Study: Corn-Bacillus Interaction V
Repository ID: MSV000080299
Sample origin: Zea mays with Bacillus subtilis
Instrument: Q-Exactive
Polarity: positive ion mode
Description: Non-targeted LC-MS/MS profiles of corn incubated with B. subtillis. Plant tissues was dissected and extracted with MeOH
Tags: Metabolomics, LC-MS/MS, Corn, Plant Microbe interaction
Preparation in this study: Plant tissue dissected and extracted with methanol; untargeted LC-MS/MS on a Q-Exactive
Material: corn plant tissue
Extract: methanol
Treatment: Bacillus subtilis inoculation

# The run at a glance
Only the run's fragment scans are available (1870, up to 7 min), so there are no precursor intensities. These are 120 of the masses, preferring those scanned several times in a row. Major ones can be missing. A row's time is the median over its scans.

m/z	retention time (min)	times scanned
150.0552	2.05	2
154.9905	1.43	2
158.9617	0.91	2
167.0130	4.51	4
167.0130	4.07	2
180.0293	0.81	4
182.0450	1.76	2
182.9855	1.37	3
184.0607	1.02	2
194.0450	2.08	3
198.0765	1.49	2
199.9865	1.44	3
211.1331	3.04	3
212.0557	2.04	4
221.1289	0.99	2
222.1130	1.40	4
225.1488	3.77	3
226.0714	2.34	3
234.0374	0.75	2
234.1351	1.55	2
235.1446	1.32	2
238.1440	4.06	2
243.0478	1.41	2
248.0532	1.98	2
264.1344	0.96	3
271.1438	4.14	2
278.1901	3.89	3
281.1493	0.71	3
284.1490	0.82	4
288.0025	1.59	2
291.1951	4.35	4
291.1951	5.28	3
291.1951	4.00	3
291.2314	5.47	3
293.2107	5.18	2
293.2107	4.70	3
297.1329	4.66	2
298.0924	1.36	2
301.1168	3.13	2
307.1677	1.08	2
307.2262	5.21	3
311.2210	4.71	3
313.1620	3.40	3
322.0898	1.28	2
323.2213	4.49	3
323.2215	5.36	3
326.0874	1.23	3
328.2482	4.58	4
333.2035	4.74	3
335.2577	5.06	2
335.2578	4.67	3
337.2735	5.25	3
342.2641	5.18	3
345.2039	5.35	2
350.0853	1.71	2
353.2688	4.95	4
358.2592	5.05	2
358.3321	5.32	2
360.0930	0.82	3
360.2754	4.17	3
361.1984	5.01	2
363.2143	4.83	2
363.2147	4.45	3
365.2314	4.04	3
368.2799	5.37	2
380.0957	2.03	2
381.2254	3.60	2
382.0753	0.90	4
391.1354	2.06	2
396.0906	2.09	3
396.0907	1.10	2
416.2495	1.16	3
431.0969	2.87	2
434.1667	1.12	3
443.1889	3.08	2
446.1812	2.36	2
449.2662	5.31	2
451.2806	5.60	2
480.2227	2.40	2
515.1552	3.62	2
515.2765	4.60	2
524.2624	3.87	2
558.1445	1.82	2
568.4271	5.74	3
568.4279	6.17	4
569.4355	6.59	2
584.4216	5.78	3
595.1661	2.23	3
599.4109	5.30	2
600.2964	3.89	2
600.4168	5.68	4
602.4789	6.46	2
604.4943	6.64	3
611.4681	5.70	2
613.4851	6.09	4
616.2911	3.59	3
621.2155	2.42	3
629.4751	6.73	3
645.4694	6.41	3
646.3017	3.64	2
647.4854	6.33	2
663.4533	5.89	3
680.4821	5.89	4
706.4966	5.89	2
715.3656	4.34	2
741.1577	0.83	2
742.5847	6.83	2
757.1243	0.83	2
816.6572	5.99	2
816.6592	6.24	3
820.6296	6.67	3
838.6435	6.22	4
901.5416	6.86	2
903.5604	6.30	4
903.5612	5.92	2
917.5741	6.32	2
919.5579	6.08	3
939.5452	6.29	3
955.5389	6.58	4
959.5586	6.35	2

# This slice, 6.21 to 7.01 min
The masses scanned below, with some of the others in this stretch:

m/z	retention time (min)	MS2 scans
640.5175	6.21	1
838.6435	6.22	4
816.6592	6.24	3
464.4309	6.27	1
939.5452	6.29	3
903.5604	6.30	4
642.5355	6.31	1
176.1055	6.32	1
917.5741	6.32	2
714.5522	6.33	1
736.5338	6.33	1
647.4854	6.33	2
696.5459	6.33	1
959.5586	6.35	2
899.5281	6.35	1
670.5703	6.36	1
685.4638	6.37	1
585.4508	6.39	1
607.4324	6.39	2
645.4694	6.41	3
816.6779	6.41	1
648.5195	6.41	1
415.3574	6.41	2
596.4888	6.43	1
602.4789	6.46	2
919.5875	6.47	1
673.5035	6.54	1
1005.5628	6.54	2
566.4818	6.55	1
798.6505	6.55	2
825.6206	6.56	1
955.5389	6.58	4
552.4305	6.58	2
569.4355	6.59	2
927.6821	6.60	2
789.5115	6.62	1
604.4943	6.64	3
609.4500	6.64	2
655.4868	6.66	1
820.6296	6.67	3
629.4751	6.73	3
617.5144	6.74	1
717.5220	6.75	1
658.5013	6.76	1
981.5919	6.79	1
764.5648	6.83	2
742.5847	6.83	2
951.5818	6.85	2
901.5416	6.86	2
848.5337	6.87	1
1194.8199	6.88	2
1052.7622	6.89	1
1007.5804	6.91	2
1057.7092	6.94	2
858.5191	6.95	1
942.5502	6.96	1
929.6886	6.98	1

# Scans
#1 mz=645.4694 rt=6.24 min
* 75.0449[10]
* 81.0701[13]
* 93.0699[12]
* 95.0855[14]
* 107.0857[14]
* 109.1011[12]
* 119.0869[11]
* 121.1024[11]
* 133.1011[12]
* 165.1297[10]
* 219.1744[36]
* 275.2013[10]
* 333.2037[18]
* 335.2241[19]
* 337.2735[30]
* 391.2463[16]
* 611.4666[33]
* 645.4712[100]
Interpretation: Likely formula C37H66O7 ([M+Na]+, ion C37H66NaO7+).
Fragment ions: 75.0449 = C3H7O2+; 81.0701 = C6H9+; 93.0699 = C7H9+; 95.0855 = C7H11+; 107.0857 = C8H11+; 109.1011 = C8H13+; 133.1011 = C10H13+; 219.1744 = C15H23O+; 275.2013 = C18H27O2+; 333.2037 = C18H30NaO4+; 335.2241 = C20H31O4+; 645.4712 = C37H66NaO7+ precursor

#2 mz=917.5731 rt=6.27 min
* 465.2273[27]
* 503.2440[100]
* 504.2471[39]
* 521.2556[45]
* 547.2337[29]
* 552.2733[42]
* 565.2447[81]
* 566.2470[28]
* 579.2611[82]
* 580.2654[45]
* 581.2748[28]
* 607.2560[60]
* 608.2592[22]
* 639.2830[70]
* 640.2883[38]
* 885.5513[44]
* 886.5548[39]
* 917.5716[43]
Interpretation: Neutral losses: CH4O to 885.5513.

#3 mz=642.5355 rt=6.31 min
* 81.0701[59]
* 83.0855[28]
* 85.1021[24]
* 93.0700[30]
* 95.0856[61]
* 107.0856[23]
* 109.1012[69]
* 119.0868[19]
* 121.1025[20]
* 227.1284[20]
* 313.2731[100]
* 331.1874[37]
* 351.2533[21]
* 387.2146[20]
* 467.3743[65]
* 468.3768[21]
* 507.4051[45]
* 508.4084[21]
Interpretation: Ion formula probably C37H72NO7+.
Fragment ions: 81.0701 = C6H9+; 83.0855 = C6H11+; 85.1021 = C6H13+; 93.0700 = C7H9+; 95.0856 = C7H11+; 107.0856 = C8H11+; 109.1012 = C8H13+; 227.1284 = C12H19O4+; 313.2731 = C19H37O3+; 351.2533 = C21H35O4+; 467.3743 = C28H51O5+ loss of C9H21NO2

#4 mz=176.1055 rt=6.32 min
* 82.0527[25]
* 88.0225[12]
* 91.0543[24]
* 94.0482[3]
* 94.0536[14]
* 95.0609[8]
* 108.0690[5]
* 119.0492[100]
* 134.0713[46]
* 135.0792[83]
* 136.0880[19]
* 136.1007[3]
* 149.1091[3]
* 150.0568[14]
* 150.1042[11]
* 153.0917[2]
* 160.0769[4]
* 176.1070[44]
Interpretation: Ion formula probably C11H14NO+.

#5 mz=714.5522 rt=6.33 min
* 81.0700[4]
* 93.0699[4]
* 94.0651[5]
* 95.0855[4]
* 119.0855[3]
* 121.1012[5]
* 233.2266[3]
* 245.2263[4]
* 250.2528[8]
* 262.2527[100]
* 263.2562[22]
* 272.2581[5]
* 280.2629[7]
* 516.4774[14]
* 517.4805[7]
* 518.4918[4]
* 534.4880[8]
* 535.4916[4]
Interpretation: Tentatively the lipid HexCer 34:2;O3 (C40H75NO9, [M+H]+).
Fragment ions: 94.0651 = C6H8N+; 95.0855 = C7H11+; 121.1012 = C9H13+; 245.2263 = C18H29+; 250.2528 = C17H32N+; 262.2527 = C18H32N+; 272.2581 = C16H34NO2+; 280.2629 = C18H34NO+; 516.4774 = C34H62NO2+ loss of C6H14O7; 534.4880 = C34H64NO3+ loss of C6H12O6

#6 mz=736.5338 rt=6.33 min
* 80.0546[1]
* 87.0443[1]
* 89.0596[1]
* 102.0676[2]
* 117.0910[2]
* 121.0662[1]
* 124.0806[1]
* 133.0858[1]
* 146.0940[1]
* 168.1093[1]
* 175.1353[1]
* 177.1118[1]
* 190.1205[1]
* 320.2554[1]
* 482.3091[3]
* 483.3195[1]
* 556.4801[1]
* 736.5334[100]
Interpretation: Elutes with scan 5, and together they fit one molecule, C40H75NO9, as [M+H]+ there and [M+Na]+ here. Tentatively the lipid HexCer 34:2;O3 (C40H75NO9, [M+Na]+).
Fragment ions: 87.0443 = C4H7O2+; 117.0910 = C6H13O2+; 146.0940 = C8H13NNa+; 175.1353 = C12H17N+•; 190.1205 = C10H17NNaO+; 320.2554 = C18H35NNaO2+; 736.5334 = C40H75NNaO9+ precursor

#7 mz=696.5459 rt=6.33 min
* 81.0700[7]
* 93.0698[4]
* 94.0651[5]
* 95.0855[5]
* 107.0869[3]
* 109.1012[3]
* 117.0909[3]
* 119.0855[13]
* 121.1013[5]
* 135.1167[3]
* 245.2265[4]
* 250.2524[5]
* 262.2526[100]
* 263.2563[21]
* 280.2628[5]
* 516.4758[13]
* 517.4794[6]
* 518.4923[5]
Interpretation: Elutes with scan 5, and the two masses fit one molecule, C40H75NO9, as [M+H]+ there and [M+H-H2O]+ here. Without that clue: Tentatively the lipid HexCer 34:3;O2 (C40H73NO8, [M+H]+).
Fragment ions: 81.0700 = C6H9+; 93.0698 = C7H9+; 94.0651 = C6H8N+; 95.0855 = C7H11+; 119.0855 = C9H11+; 121.1013 = C9H13+; 250.2524 = C17H32N+; 262.2526 = C18H32N+; 280.2628 = C18H34NO+; 516.4758 = C34H62NO2+ loss of C6H12O6; 518.4923 = C34H64NO2+ loss of C6H10O6

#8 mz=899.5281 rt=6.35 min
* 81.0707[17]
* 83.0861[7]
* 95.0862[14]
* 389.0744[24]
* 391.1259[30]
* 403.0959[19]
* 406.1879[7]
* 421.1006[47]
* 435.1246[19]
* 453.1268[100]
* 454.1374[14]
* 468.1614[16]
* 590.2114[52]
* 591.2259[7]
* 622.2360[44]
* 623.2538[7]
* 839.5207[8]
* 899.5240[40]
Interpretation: Small ions: 95.0862 C7H11+, 83.0861 C6H11+, 81.0707 C6H9+.

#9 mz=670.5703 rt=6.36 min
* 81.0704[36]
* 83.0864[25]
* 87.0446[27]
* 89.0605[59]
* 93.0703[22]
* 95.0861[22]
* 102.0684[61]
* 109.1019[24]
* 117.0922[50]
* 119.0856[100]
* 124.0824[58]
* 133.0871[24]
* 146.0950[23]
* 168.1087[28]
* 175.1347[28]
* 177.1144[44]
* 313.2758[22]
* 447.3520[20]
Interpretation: Small ions: 119.0856 C9H11+, 117.0922 C6H13O2+, 109.1019 C8H13+, 95.0861 C7H11+, 93.0703 C7H9+, 89.0605 C4H9O2+, 87.0446 C4H7O2+, 83.0864 C6H11+, 81.0704 C6H9+. Commonly read as 89.0605 (polyethylene glycol unit), though other structures fit.

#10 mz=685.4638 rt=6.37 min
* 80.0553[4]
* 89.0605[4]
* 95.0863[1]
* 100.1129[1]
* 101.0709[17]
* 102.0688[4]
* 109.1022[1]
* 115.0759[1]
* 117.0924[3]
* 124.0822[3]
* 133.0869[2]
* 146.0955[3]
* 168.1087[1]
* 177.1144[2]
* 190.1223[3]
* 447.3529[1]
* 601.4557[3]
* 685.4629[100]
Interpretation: Small ions: 133.0869 C6H13O3+, 115.0759 C6H11O2+, 109.1022 C8H13+, 101.0709 C4H9N2O+, 100.1129 C6H14N+, 95.0863 C7H11+, 89.0605 C4H9O2+. Commonly read as 89.0605 (polyethylene glycol unit), though other structures fit.

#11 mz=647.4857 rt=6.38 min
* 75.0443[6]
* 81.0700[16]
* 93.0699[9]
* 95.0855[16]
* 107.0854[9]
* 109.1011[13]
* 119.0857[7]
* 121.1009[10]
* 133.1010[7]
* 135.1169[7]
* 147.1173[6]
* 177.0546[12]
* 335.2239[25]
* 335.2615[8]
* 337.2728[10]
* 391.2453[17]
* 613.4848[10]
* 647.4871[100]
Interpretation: Ion formula probably C37H68NaO7+. This ion alone may not settle the call.
Fragment ions: 75.0443 = C3H7O2+; 81.0700 = C6H9+; 93.0699 = C7H9+; 95.0855 = C7H11+; 107.0854 = C8H11+; 109.1011 = C8H13+; 119.0857 = C9H11+; 121.1009 = C9H13+; 133.1010 = C10H13+; 135.1169 = C10H15+; 147.1173 = C11H15+; 177.0546 = C10H9O3+; 335.2239 = C20H31O4+; 391.2453 = C21H36NaO5+; 647.4871 = C37H68NaO7+ precursor

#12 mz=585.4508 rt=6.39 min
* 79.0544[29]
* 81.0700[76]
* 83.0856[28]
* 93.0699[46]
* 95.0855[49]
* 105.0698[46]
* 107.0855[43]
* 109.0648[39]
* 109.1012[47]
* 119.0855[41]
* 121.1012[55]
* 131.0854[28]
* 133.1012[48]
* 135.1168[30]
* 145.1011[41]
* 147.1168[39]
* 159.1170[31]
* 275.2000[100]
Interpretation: Ion formula probably C37H61O5+.
Fragment ions: 79.0544 = C6H7+; 81.0700 = C6H9+; 83.0856 = C6H11+; 93.0699 = C7H9+; 95.0855 = C7H11+; 105.0698 = C8H9+; 107.0855 = C8H11+; 109.0648 = C7H9O+; 109.1012 = C8H13+; 119.0855 = C9H11+; 121.1012 = C9H13+; 131.0854 = C10H11+; 133.1012 = C10H13+; 135.1168 = C10H15+; 145.1011 = C11H13+; 147.1168 = C11H15+; 159.1170 = C12H15+; 275.2000 = C18H27O2+

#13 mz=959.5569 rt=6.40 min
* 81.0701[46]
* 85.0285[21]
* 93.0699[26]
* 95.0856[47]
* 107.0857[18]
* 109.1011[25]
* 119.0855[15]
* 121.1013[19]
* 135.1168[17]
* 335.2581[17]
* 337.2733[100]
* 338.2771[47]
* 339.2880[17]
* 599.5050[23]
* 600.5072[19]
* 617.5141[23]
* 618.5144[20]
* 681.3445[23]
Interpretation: Small ions: 135.1168 C10H15+, 121.1013 C9H13+, 119.0855 C9H11+, 109.1011 C8H13+, 107.0857 C8H11+, 95.0856 C7H11+, 93.0699 C7H9+, 85.0285 C4H5O2+, 81.0701 C6H9+.

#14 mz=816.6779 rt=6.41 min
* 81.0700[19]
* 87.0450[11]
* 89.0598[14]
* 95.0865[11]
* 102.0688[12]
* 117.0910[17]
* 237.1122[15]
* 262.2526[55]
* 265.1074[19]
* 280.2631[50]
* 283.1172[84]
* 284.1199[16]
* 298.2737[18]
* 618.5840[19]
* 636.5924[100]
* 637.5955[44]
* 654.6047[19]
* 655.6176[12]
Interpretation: Small ions: 95.0865 C7H11+, 89.0598 C4H9O2+, 87.0450 C4H7O2+, 81.0700 C6H9+.

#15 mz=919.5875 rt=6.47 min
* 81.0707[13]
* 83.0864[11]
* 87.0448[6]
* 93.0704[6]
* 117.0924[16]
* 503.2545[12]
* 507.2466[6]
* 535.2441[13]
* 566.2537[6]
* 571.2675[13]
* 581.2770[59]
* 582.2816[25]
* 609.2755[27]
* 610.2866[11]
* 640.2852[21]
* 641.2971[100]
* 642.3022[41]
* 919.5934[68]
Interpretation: Ion formula probably C56H79N4O7+. This ion alone may not settle the call.
Fragment ions: 81.0707 = C6H9+; 83.0864 = C6H11+; 87.0448 = C4H7O2+; 93.0704 = C7H9+; 503.2545 = C30H35N2O5+; 507.2466 = C29H35N2O6+; 535.2441 = C30H35N2O7+; 566.2537 = C35H36NO6+; 571.2675 = C35H39O7+; 581.2770 = C34H37N4O5+; 609.2755 = C37H39NO7+•; 640.2852 = C36H40N4O7+•; 641.2971 = C36H41N4O7+; 919.5934 = C56H79N4O7+ precursor

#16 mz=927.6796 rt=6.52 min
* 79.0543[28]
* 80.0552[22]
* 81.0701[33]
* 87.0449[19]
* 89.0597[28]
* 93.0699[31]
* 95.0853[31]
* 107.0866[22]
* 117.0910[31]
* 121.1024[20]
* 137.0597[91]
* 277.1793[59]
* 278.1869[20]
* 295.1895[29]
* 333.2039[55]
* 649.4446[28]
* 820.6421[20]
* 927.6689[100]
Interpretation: Small ions: 107.0866 C8H11+, 95.0853 C7H11+, 93.0699 C7H9+, 89.0597 C4H9O2+, 87.0449 C4H7O2+, 81.0701 C6H9+, 79.0543 C6H7+. Commonly read as 89.0597 (polyethylene glycol unit), though other structures fit.

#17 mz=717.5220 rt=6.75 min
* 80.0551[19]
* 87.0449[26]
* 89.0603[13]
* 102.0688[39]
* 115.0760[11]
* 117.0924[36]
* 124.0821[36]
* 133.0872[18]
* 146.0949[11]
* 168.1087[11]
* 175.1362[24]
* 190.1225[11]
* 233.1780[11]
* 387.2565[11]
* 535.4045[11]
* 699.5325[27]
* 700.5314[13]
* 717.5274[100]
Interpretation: Small ions: 115.0760 C6H11O2+, 89.0603 C4H9O2+, 87.0449 C4H7O2+. Commonly read as 89.0603 (polyethylene glycol unit), though other structures fit.

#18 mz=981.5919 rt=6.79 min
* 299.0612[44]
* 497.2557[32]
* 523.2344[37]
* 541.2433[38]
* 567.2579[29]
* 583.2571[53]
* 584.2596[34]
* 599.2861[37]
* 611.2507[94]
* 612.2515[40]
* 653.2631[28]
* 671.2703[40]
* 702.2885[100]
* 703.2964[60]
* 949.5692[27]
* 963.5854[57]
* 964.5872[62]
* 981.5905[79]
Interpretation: Neutral losses: H2O to 963.5854, CH4O to 949.5692.

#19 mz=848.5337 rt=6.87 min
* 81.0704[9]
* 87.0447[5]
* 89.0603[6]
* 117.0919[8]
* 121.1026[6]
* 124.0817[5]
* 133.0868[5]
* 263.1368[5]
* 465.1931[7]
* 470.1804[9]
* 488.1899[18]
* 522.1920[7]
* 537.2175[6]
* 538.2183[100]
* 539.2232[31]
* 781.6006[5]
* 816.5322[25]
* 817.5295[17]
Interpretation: Small ions: 117.0919 C6H13O2+, 89.0603 C4H9O2+, 81.0704 C6H9+.

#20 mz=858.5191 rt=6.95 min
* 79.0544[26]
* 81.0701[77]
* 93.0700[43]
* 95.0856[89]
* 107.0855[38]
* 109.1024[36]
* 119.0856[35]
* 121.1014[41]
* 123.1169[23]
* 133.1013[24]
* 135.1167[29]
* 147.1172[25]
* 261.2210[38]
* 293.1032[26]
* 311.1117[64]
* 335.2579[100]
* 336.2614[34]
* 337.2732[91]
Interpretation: Small ions: 147.1172 C11H15+, 135.1167 C10H15+, 133.1013 C10H13+, 123.1169 C9H15+, 121.1014 C9H13+, 119.0856 C9H11+, 107.0855 C8H11+, 95.0856 C7H11+, 93.0700 C7H9+, 81.0701 C6H9+, 79.0544 C6H7+.

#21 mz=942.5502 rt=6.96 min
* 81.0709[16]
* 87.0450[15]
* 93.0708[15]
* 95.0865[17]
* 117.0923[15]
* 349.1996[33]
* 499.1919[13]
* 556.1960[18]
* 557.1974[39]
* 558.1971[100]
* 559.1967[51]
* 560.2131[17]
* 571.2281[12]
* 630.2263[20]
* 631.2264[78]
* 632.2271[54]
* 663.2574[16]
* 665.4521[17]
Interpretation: Small ions: 95.0865 C7H11+, 93.0708 C7H9+, 87.0450 C4H7O2+, 81.0709 C6H9+.

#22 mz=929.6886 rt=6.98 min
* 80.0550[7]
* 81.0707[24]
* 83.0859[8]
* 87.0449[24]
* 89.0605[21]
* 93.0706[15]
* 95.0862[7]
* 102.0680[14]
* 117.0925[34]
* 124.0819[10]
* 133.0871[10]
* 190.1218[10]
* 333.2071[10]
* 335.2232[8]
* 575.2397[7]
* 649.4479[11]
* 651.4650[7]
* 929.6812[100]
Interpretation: Small ions: 95.0862 C7H11+, 93.0706 C7H9+, 89.0605 C4H9O2+, 87.0449 C4H7O2+, 83.0859 C6H11+, 81.0707 C6H9+. Commonly read as 89.0605 (polyethylene glycol unit), though other structures fit.

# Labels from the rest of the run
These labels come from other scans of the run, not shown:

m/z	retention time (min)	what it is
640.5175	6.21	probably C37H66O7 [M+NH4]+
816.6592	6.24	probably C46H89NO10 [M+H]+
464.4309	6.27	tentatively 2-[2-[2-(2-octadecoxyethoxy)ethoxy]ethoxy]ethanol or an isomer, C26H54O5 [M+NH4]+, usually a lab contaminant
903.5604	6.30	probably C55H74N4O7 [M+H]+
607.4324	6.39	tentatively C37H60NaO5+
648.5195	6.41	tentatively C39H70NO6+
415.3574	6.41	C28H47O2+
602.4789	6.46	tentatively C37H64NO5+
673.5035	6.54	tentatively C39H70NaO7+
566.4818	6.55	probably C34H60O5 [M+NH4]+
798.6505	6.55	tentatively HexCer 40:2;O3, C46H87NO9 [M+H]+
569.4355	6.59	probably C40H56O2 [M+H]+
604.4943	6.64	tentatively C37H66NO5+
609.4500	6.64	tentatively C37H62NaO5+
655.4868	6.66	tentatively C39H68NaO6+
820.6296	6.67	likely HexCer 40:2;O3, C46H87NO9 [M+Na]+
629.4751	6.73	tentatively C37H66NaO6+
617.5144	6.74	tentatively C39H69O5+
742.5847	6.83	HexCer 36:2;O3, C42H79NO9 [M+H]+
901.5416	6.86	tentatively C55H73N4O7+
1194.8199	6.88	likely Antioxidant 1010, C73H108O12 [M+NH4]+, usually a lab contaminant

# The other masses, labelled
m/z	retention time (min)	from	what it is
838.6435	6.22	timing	probably [M+Na]+ of the molecule that gives 816.6592 (C46H89NO10)
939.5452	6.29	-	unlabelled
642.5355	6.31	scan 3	tentatively C37H72NO7+
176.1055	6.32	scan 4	tentatively C11H14NO+
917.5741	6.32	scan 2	unlabelled
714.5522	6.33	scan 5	tentatively HexCer 34:2;O3, C40H75NO9 [M+H]+
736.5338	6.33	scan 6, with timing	probably [M+Na]+ of the molecule that gives 714.5522 (tentatively HexCer 34:2;O3)
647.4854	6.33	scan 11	tentatively C37H68NaO7+
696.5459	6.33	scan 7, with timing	tentatively HexCer 34:3;O2, C40H73NO8 [M+H]+, though it may just be [M+H-H2O]+ of the molecule that gives 714.5522 (tentatively HexCer 34:2;O3)
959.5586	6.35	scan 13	unlabelled
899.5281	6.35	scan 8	unlabelled
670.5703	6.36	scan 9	unlabelled
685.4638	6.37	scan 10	unlabelled
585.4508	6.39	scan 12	tentatively C37H61O5+
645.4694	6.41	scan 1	probably C37H66O7 [M+Na]+
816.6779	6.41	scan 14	unlabelled
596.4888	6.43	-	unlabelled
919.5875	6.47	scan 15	tentatively C56H79N4O7+
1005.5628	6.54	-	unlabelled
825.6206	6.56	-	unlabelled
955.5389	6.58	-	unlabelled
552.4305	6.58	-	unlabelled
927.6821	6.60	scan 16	unlabelled
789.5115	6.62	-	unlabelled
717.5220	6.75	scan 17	unlabelled
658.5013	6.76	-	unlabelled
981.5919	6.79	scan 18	unlabelled
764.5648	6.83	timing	probably [M+Na]+ of the molecule that gives 742.5847 (HexCer 36:2;O3)
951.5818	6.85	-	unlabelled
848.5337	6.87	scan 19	unlabelled
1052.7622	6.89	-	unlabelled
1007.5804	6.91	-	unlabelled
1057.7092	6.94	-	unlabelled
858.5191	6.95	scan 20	unlabelled
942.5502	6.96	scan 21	unlabelled
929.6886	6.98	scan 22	unlabelled

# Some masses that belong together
- At 6.24 min, 2 masses probably come from one molecule, C46H89NO10: 816.6592 [M+H]+ and 838.6435 [M+Na]+.
- At 6.33 min, 2 masses probably come from one molecule, tentatively HexCer 34:2;O3 (C40H75NO9): 714.5522 [M+H]+ and 736.5338 [M+Na]+.
- At 6.83 min, 2 masses probably come from one molecule, HexCer 36:2;O3 (C42H79NO9): 742.5847 [M+H]+ and 764.5648 [M+Na]+.